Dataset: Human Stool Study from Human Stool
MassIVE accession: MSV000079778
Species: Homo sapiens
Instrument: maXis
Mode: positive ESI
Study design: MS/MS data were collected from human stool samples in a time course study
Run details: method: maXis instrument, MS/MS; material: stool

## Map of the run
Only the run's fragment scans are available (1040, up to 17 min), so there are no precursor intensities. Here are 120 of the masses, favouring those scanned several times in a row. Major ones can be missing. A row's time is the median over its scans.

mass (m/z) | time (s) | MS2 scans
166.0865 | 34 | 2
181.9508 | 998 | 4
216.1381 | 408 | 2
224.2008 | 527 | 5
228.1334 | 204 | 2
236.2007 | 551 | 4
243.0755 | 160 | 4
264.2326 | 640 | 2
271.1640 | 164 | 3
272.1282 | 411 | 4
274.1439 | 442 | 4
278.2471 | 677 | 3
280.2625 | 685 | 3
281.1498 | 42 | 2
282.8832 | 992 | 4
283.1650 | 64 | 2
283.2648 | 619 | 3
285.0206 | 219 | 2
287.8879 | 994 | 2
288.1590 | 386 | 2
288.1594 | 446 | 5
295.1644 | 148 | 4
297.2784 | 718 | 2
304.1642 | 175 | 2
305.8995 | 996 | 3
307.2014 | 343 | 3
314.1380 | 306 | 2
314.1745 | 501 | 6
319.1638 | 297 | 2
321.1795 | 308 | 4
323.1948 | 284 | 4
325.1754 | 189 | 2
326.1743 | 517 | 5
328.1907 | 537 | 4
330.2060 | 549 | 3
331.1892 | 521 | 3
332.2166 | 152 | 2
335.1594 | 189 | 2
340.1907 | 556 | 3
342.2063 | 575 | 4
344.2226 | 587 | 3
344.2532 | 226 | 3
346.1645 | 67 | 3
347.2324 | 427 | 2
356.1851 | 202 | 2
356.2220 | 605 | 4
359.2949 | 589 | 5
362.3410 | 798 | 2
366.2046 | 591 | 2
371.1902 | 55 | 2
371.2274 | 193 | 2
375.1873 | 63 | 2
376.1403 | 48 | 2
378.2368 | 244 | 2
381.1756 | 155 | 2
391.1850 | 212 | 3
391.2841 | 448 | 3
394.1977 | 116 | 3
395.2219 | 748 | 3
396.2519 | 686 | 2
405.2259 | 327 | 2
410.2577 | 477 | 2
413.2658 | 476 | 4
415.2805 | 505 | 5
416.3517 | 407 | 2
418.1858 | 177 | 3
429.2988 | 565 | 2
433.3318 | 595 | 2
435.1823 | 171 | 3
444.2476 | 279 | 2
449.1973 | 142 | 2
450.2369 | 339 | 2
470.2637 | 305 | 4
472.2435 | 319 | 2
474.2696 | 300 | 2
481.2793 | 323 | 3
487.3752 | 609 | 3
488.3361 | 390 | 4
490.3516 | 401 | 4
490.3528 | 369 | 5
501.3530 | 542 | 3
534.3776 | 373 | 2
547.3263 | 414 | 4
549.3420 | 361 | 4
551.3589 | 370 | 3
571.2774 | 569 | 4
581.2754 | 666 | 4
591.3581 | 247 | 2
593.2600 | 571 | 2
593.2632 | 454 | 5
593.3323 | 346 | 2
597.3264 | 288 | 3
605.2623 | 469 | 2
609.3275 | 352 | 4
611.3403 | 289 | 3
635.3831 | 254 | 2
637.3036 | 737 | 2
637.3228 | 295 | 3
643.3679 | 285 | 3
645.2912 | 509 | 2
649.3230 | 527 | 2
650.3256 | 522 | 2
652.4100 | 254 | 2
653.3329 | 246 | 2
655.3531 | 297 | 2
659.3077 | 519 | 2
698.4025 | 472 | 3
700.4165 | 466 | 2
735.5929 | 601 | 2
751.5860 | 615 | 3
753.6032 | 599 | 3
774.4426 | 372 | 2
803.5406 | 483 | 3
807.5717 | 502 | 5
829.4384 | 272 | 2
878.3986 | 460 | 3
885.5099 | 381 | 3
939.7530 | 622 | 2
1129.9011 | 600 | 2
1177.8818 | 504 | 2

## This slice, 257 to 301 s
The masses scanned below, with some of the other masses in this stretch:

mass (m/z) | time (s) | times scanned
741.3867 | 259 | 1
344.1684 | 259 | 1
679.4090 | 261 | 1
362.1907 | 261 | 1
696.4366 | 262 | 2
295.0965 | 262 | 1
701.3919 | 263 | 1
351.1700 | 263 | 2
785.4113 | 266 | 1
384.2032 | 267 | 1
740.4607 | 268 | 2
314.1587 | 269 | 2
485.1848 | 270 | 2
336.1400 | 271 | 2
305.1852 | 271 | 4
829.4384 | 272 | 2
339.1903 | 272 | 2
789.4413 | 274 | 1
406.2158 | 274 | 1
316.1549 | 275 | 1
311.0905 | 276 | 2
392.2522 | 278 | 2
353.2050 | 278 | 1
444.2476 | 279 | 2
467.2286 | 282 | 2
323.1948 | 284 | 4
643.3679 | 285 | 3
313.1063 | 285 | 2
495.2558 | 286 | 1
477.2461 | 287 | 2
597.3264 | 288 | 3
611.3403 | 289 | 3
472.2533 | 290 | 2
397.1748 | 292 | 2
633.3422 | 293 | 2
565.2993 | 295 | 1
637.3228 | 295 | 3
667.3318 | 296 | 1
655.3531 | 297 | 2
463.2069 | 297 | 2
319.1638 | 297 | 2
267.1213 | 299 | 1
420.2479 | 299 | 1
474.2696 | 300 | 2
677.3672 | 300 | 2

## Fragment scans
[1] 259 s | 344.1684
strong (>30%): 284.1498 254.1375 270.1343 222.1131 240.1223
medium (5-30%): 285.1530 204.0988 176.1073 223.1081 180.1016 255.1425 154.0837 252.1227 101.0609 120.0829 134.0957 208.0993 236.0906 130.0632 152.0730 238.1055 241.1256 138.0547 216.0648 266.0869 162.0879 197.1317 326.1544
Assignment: Tentative formulas, best first: C16H26NO7+ 0.72; C14H27NNaO7+ 0.21. Under C16H26NO7+: peaks explained: 284.1498 C14H22NO5+, 270.1343 C13H20NO5+, 254.1375 C13H20NO4+, 252.1227 C13H18NO4+, 240.1223 C12H18NO4+, 238.1055 C12H16NO4+, 222.1131 C12H16NO3+, 197.1317 C15H17+, 180.1016 C10H14NO2+, 176.1073 C11H14NO+, 138.0547 C7H8NO2+, 134.0957 C9H12N+.

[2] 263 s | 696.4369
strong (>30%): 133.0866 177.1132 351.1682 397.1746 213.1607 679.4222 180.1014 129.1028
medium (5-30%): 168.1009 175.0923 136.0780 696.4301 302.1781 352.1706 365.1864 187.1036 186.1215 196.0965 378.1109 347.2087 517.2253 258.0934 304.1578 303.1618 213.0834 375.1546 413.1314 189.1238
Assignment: Ion formula probably C30H66NO16+. A better scan would help confirm this.

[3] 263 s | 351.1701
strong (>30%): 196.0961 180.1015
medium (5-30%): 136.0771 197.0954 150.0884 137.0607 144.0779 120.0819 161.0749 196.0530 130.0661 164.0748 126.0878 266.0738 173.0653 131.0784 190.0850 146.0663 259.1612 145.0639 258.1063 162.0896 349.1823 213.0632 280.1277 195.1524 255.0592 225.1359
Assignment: Ion formula probably C21H23N2O3+. Estimated probability 0.66.
Peak assignments:
- 130.0661 C9H8N+
- 145.0639 C10H9O+
- 180.1015 C10H14NO2+
- 190.0850 C11H12NO2+
- 196.0961 C10H14NO3+
- 197.0954 C14H13O+

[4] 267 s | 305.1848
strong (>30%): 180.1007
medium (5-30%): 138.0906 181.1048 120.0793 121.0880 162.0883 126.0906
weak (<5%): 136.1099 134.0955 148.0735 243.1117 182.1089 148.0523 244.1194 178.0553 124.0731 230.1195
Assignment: Ion formula probably C17H25N2O3+. A better scan would help confirm this. Estimated probability 0.70.
Peak assignments:
- 120.0793 C8H10N+
- 126.0906 C7H12NO+
- 134.0955 C9H12N+
- 138.0906 C8H12NO+
- 180.1007 C10H14NO2+
- 243.1117 C14H15N2O2+

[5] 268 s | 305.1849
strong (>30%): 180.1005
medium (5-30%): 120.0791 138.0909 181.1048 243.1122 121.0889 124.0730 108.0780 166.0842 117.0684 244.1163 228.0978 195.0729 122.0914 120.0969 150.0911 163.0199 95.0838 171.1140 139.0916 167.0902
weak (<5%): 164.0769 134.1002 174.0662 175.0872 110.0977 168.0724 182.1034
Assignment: C17H25N2O3+; most likely C17H24N2O3 as [M+H]+. No structure assigned. A better scan would help confirm this. Estimated probability 0.73.
Peak assignments:
- 138.0909 C8H12NO+
- 150.0911 C9H12NO+
- 175.0872 C10H11N2O+
- 180.1005 C10H14NO2+
- 243.1122 C14H15N2O2+

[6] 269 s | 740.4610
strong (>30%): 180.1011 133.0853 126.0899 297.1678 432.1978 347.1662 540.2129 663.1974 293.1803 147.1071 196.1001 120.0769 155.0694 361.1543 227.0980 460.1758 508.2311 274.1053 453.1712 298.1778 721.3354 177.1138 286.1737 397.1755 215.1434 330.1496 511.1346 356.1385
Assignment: Ion formula probably C32H70NO17+. A better scan would help confirm this.

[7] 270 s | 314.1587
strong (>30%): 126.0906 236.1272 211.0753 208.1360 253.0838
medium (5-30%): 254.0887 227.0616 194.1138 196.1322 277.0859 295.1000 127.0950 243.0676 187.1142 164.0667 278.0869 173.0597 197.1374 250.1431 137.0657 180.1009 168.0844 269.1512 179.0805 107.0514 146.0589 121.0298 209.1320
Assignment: Ion formula probably C15H24NO6+. Much of the strong signal is not assigned to this ion.

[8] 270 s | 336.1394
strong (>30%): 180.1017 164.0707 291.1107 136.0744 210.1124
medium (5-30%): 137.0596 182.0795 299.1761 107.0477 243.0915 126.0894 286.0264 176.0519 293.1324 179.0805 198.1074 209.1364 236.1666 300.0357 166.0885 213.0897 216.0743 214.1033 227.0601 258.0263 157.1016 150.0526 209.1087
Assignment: Mass differences fit HNCO to 293.1324. Small ions: 157.1016 C12H13+.

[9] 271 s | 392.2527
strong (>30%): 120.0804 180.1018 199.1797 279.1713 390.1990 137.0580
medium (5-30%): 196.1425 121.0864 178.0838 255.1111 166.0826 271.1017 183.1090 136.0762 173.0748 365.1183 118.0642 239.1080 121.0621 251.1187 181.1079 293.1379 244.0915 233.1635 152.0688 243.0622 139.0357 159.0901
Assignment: Ion formula probably C21H34N3O4+. A better scan would help confirm this.

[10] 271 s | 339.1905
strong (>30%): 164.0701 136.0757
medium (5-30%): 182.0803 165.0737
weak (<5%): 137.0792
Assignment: Ion formula probably C17H27N2O5+. This ion alone may not settle the call. Estimated probability 0.59.
Peak assignments:
- 136.0757 C8H10NO+
- 164.0701 C9H10NO2+
- 182.0803 C9H12NO3+

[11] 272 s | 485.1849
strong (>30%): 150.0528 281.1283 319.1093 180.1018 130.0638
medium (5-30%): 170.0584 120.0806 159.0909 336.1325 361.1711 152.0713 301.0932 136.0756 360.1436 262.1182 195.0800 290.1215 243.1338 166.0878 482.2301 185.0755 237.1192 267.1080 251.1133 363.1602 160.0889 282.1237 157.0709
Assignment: Small ions: 159.0909 C10H11N2+, 152.0713 C8H10NO2+, 120.0806 C8H10N+.

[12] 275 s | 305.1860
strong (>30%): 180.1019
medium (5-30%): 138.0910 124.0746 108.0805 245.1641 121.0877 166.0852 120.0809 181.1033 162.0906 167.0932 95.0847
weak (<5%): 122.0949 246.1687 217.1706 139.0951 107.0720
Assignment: The ion is C17H25N2O3+. Estimated probability 0.98.
Peak assignments:
- 95.0847 C7H11+
- 108.0805 C7H10N+
- 120.0809 C8H10N+
- 121.0877 C8H11N+•
- 124.0746 C7H10NO+
- 138.0910 C8H12NO+
- 162.0906 C10H12NO+
- 166.0852 C9H12NO2+
- 180.1019 C10H14NO2+
- 245.1641 C15H21N2O+ (loss of C2H4O2)

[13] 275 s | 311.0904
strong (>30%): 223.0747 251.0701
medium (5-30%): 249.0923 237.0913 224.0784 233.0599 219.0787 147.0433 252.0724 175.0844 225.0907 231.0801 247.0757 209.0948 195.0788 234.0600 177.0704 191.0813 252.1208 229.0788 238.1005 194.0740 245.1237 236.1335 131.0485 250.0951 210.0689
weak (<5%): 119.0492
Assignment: The ion is C18H15O5+. Estimated probability 0.99.
Peak assignments:
- 119.0492 C8H7O+
- 131.0485 C9H7O+
- 147.0433 C9H7O2+
- 177.0704 C14H9+
- 195.0788 C14H11O+
- 209.0948 C15H13O+
- 219.0787 C16H11O+ (loss of C2H4O4)
- 223.0747 C15H11O2+ (loss of C3H4O3)
- 225.0907 C15H13O2+ (loss of C3H2O3)
- 231.0801 C17H11O+ (loss of CH4O4)
- 233.0599 C16H9O2+ (loss of C2H6O3)
- 237.0913 C16H13O2+ (loss of C2H2O3)
- 247.0757 C17H11O2+ (loss of CH2O2 + H2O)
- 249.0923 C17H13O2+ (loss of CH2O3)
- 251.0701 C16H11O3+ (loss of C2H4O2)

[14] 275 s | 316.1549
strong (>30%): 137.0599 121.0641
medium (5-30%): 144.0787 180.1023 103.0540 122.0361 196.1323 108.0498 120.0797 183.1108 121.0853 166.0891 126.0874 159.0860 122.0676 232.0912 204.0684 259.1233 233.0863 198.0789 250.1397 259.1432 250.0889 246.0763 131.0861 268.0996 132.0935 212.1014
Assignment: C18H22NO4+; most likely C18H21NO4 as [M+H]+. No structure assigned. Estimated probability 0.83.
Possible structures for C18H21NO4 [M+H]+ (probability):
- 0.34 n-dihydroferuloyltyramine, COc1cc(CCC(=O)NCCc2ccc(O)cc2)ccc1O
- 0.23 COc1ccc(CCC(=O)NCCc2ccc(O)c(O)c2)cc1
- 0.43 none of these
Peak assignments:
- 103.0540 C8H7+
- 120.0797 C8H10N+
- 121.0641 C8H9O+
- 121.0853 C5H13O3+
- 122.0361 C7H6O2+•
- 131.0861 C10H11+
- 137.0599 C8H9O2+
- 180.1023 C10H14NO2+
- 196.1323 C11H18NO2+
- 246.0763 C13H12NO4+ (loss of C5H10)

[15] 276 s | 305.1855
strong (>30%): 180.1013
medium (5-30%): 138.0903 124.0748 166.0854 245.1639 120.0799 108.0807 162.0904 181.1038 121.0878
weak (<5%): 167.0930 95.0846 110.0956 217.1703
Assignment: The ion is C17H25N2O3+. Estimated probability 0.98.
Peak assignments:
- 95.0846 C7H11+
- 108.0807 C7H10N+
- 120.0799 C8H10N+
- 124.0748 C7H10NO+
- 138.0903 C8H12NO+
- 162.0904 C10H12NO+
- 166.0854 C9H12NO2+
- 180.1013 C10H14NO2+
- 245.1639 C15H21N2O+ (loss of C2H4O2)

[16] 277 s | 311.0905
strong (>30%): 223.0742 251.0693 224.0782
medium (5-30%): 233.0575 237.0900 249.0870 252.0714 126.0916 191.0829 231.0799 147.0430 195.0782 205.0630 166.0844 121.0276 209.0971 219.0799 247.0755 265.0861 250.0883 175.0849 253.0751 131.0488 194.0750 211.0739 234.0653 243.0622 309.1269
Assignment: The ion is C18H15O5+. Estimated probability 0.99.
Peak assignments:
- 121.0276 C7H5O2+
- 131.0488 C9H7O+
- 147.0430 C9H7O2+
- 205.0630 C15H9O+
- 209.0971 C15H13O+
- 211.0739 C14H11O2+
- 219.0799 C16H11O+ (loss of C2H4O4)
- 223.0742 C15H11O2+ (loss of C3H4O3)
- 231.0799 C17H11O+ (loss of CH4O4)
- 233.0575 C16H9O2+ (loss of C2H6O3)
- 237.0900 C16H13O2+ (loss of C2H2O3)
- 247.0755 C17H11O2+ (loss of CH2O2 + H2O)
- 251.0693 C16H11O3+ (loss of C2H4O2)
- 265.0861 C17H13O3+ (loss of CH2O2)

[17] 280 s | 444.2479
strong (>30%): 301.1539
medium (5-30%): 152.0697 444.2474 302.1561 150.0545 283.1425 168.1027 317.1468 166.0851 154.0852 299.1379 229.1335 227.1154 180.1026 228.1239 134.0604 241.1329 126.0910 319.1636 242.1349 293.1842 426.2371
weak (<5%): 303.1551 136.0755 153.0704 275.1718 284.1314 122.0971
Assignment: C24H34N3O5+; most likely C24H33N3O5 as [M+H]+. No structure assigned. Estimated probability 0.89.
Peak assignments:
- 126.0910 C7H12NO+
- 134.0604 C8H8NO+
- 136.0755 C8H10NO+
- 150.0545 C8H8NO2+
- 152.0697 C8H10NO2+
- 154.0852 C8H12NO2+
- 166.0851 C9H12NO2+
- 168.1027 C9H14NO2+
- 180.1026 C10H14NO2+
- 228.1239 C11H18NO4+
- 229.1335 C14H17N2O+
- 241.1329 C15H17N2O+
- 283.1425 C17H19N2O2+
- 293.1842 C16H25N2O3+
- 299.1379 C17H19N2O3+
- 301.1539 C17H21N2O3+
- 317.1468 C17H21N2O4+
- 319.1636 C17H23N2O4+
- 426.2371 C24H32N3O4+ (loss of H2O)
- 444.2474 C24H34N3O5+ (precursor)

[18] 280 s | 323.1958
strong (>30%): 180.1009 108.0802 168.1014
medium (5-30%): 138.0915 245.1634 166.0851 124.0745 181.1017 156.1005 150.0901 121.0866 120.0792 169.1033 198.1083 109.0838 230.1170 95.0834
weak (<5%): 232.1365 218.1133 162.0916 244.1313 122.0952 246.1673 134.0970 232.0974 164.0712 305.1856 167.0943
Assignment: Ion formula probably C17H27N2O4+. Estimated probability 0.64.
Peak assignments:
- 108.0802 C7H10N+
- 121.0866 C5H13O3+
- 124.0745 C7H10NO+
- 138.0915 C8H12NO+
- 150.0901 C9H12NO+
- 156.1005 C8H14NO2+
- 162.0916 C10H12NO+
- 166.0851 C9H12NO2+
- 168.1014 C9H14NO2+
- 180.1009 C10H14NO2+
- 230.1170 C14H16NO2+
- 244.1313 C15H18NO2+
- 245.1634 C15H21N2O+ (loss of C2H6O3)

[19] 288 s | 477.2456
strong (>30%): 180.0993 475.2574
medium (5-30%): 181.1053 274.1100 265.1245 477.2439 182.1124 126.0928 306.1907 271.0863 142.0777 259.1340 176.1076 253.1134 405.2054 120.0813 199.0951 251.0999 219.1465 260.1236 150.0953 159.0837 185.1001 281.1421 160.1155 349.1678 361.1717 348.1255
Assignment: Small ions: 120.0813 C8H10N+.

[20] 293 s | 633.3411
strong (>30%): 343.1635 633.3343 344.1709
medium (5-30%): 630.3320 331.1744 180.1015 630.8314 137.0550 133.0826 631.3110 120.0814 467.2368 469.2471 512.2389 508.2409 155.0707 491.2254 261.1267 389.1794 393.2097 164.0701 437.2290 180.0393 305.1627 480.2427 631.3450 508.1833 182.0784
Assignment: Small ions: 155.0707 C8H11O3+, 120.0814 C8H10N+.

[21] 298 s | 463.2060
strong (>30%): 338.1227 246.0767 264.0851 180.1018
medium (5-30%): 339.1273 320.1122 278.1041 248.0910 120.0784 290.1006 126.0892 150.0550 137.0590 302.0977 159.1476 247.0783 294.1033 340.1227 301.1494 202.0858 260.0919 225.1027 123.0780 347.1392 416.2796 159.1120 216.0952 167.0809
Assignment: Unassigned.

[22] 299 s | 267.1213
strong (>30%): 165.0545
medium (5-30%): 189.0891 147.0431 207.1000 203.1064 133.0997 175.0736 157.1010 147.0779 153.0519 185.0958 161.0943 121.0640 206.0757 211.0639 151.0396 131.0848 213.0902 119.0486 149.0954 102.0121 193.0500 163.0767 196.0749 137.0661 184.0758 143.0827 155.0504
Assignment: The ion is C14H19O5+. Estimated probability 0.98.
Peak assignments:
- 119.0486 C8H7O+
- 121.0640 C8H9O+
- 131.0848 C10H11+
- 133.0997 C10H13+
- 147.0431 C9H7O2+
- 149.0954 C10H13O+
- 151.0396 C8H7O3+
- 157.1010 C12H13+
- 165.0545 C9H9O3+
- 185.0958 C13H13O+
- 193.0500 C10H9O4+ (loss of C4H10O)
- 203.1064 C13H15O2+ (loss of CH2O2 + H2O)
- 207.1000 C12H15O3+ (loss of C2H4O2)
- 213.0902 C14H13O2+ (loss of 3 H2O)

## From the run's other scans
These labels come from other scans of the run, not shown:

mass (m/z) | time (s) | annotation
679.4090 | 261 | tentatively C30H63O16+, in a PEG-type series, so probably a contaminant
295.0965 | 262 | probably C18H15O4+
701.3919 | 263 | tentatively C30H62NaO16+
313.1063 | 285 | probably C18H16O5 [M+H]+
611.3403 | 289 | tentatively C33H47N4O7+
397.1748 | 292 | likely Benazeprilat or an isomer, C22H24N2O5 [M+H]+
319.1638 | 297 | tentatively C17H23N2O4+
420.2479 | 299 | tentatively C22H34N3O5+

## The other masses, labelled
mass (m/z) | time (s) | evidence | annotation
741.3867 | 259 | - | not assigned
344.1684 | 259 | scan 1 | not assigned
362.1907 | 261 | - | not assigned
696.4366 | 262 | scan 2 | tentatively C30H66NO16+, in a PEG-type series, so probably a contaminant
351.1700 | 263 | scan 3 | tentatively C21H23N2O3+
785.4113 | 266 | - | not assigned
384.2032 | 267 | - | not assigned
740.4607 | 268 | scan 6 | tentatively C32H70NO17+, in a PEG-type series, so probably a contaminant
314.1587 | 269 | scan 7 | tentatively C15H24NO6+ (the spectrum may be mixed)
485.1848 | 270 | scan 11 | not assigned
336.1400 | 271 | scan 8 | not assigned
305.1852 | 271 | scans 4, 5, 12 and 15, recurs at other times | probably C17H24N2O3 [M+H]+ (perhaps background, or a peak's tail)
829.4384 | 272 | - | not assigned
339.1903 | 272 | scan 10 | tentatively C17H27N2O5+
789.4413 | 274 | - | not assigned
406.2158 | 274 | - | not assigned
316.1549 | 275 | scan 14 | probably C18H21NO4 [M+H]+
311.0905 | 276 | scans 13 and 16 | C18H15O5+
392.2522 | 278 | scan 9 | tentatively C21H34N3O4+
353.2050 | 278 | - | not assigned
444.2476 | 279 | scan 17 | probably C24H33N3O5 [M+H]+
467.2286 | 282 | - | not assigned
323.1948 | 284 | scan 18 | tentatively C17H27N2O4+
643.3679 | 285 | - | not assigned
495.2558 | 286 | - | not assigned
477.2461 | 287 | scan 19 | not assigned
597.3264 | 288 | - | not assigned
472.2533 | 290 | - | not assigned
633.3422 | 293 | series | probably a PEG-type polymer or detergent, in a series 44.026 Da apart in neutral mass
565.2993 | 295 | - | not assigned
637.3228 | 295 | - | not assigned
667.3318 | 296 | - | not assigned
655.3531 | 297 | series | probably a PEG-type polymer or detergent, in a series 44.026 Da apart in neutral mass
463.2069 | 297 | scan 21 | not assigned
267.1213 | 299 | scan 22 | C14H19O5+
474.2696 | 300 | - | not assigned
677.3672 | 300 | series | probably a PEG-type polymer or detergent, in a series 44.026 Da apart in neutral mass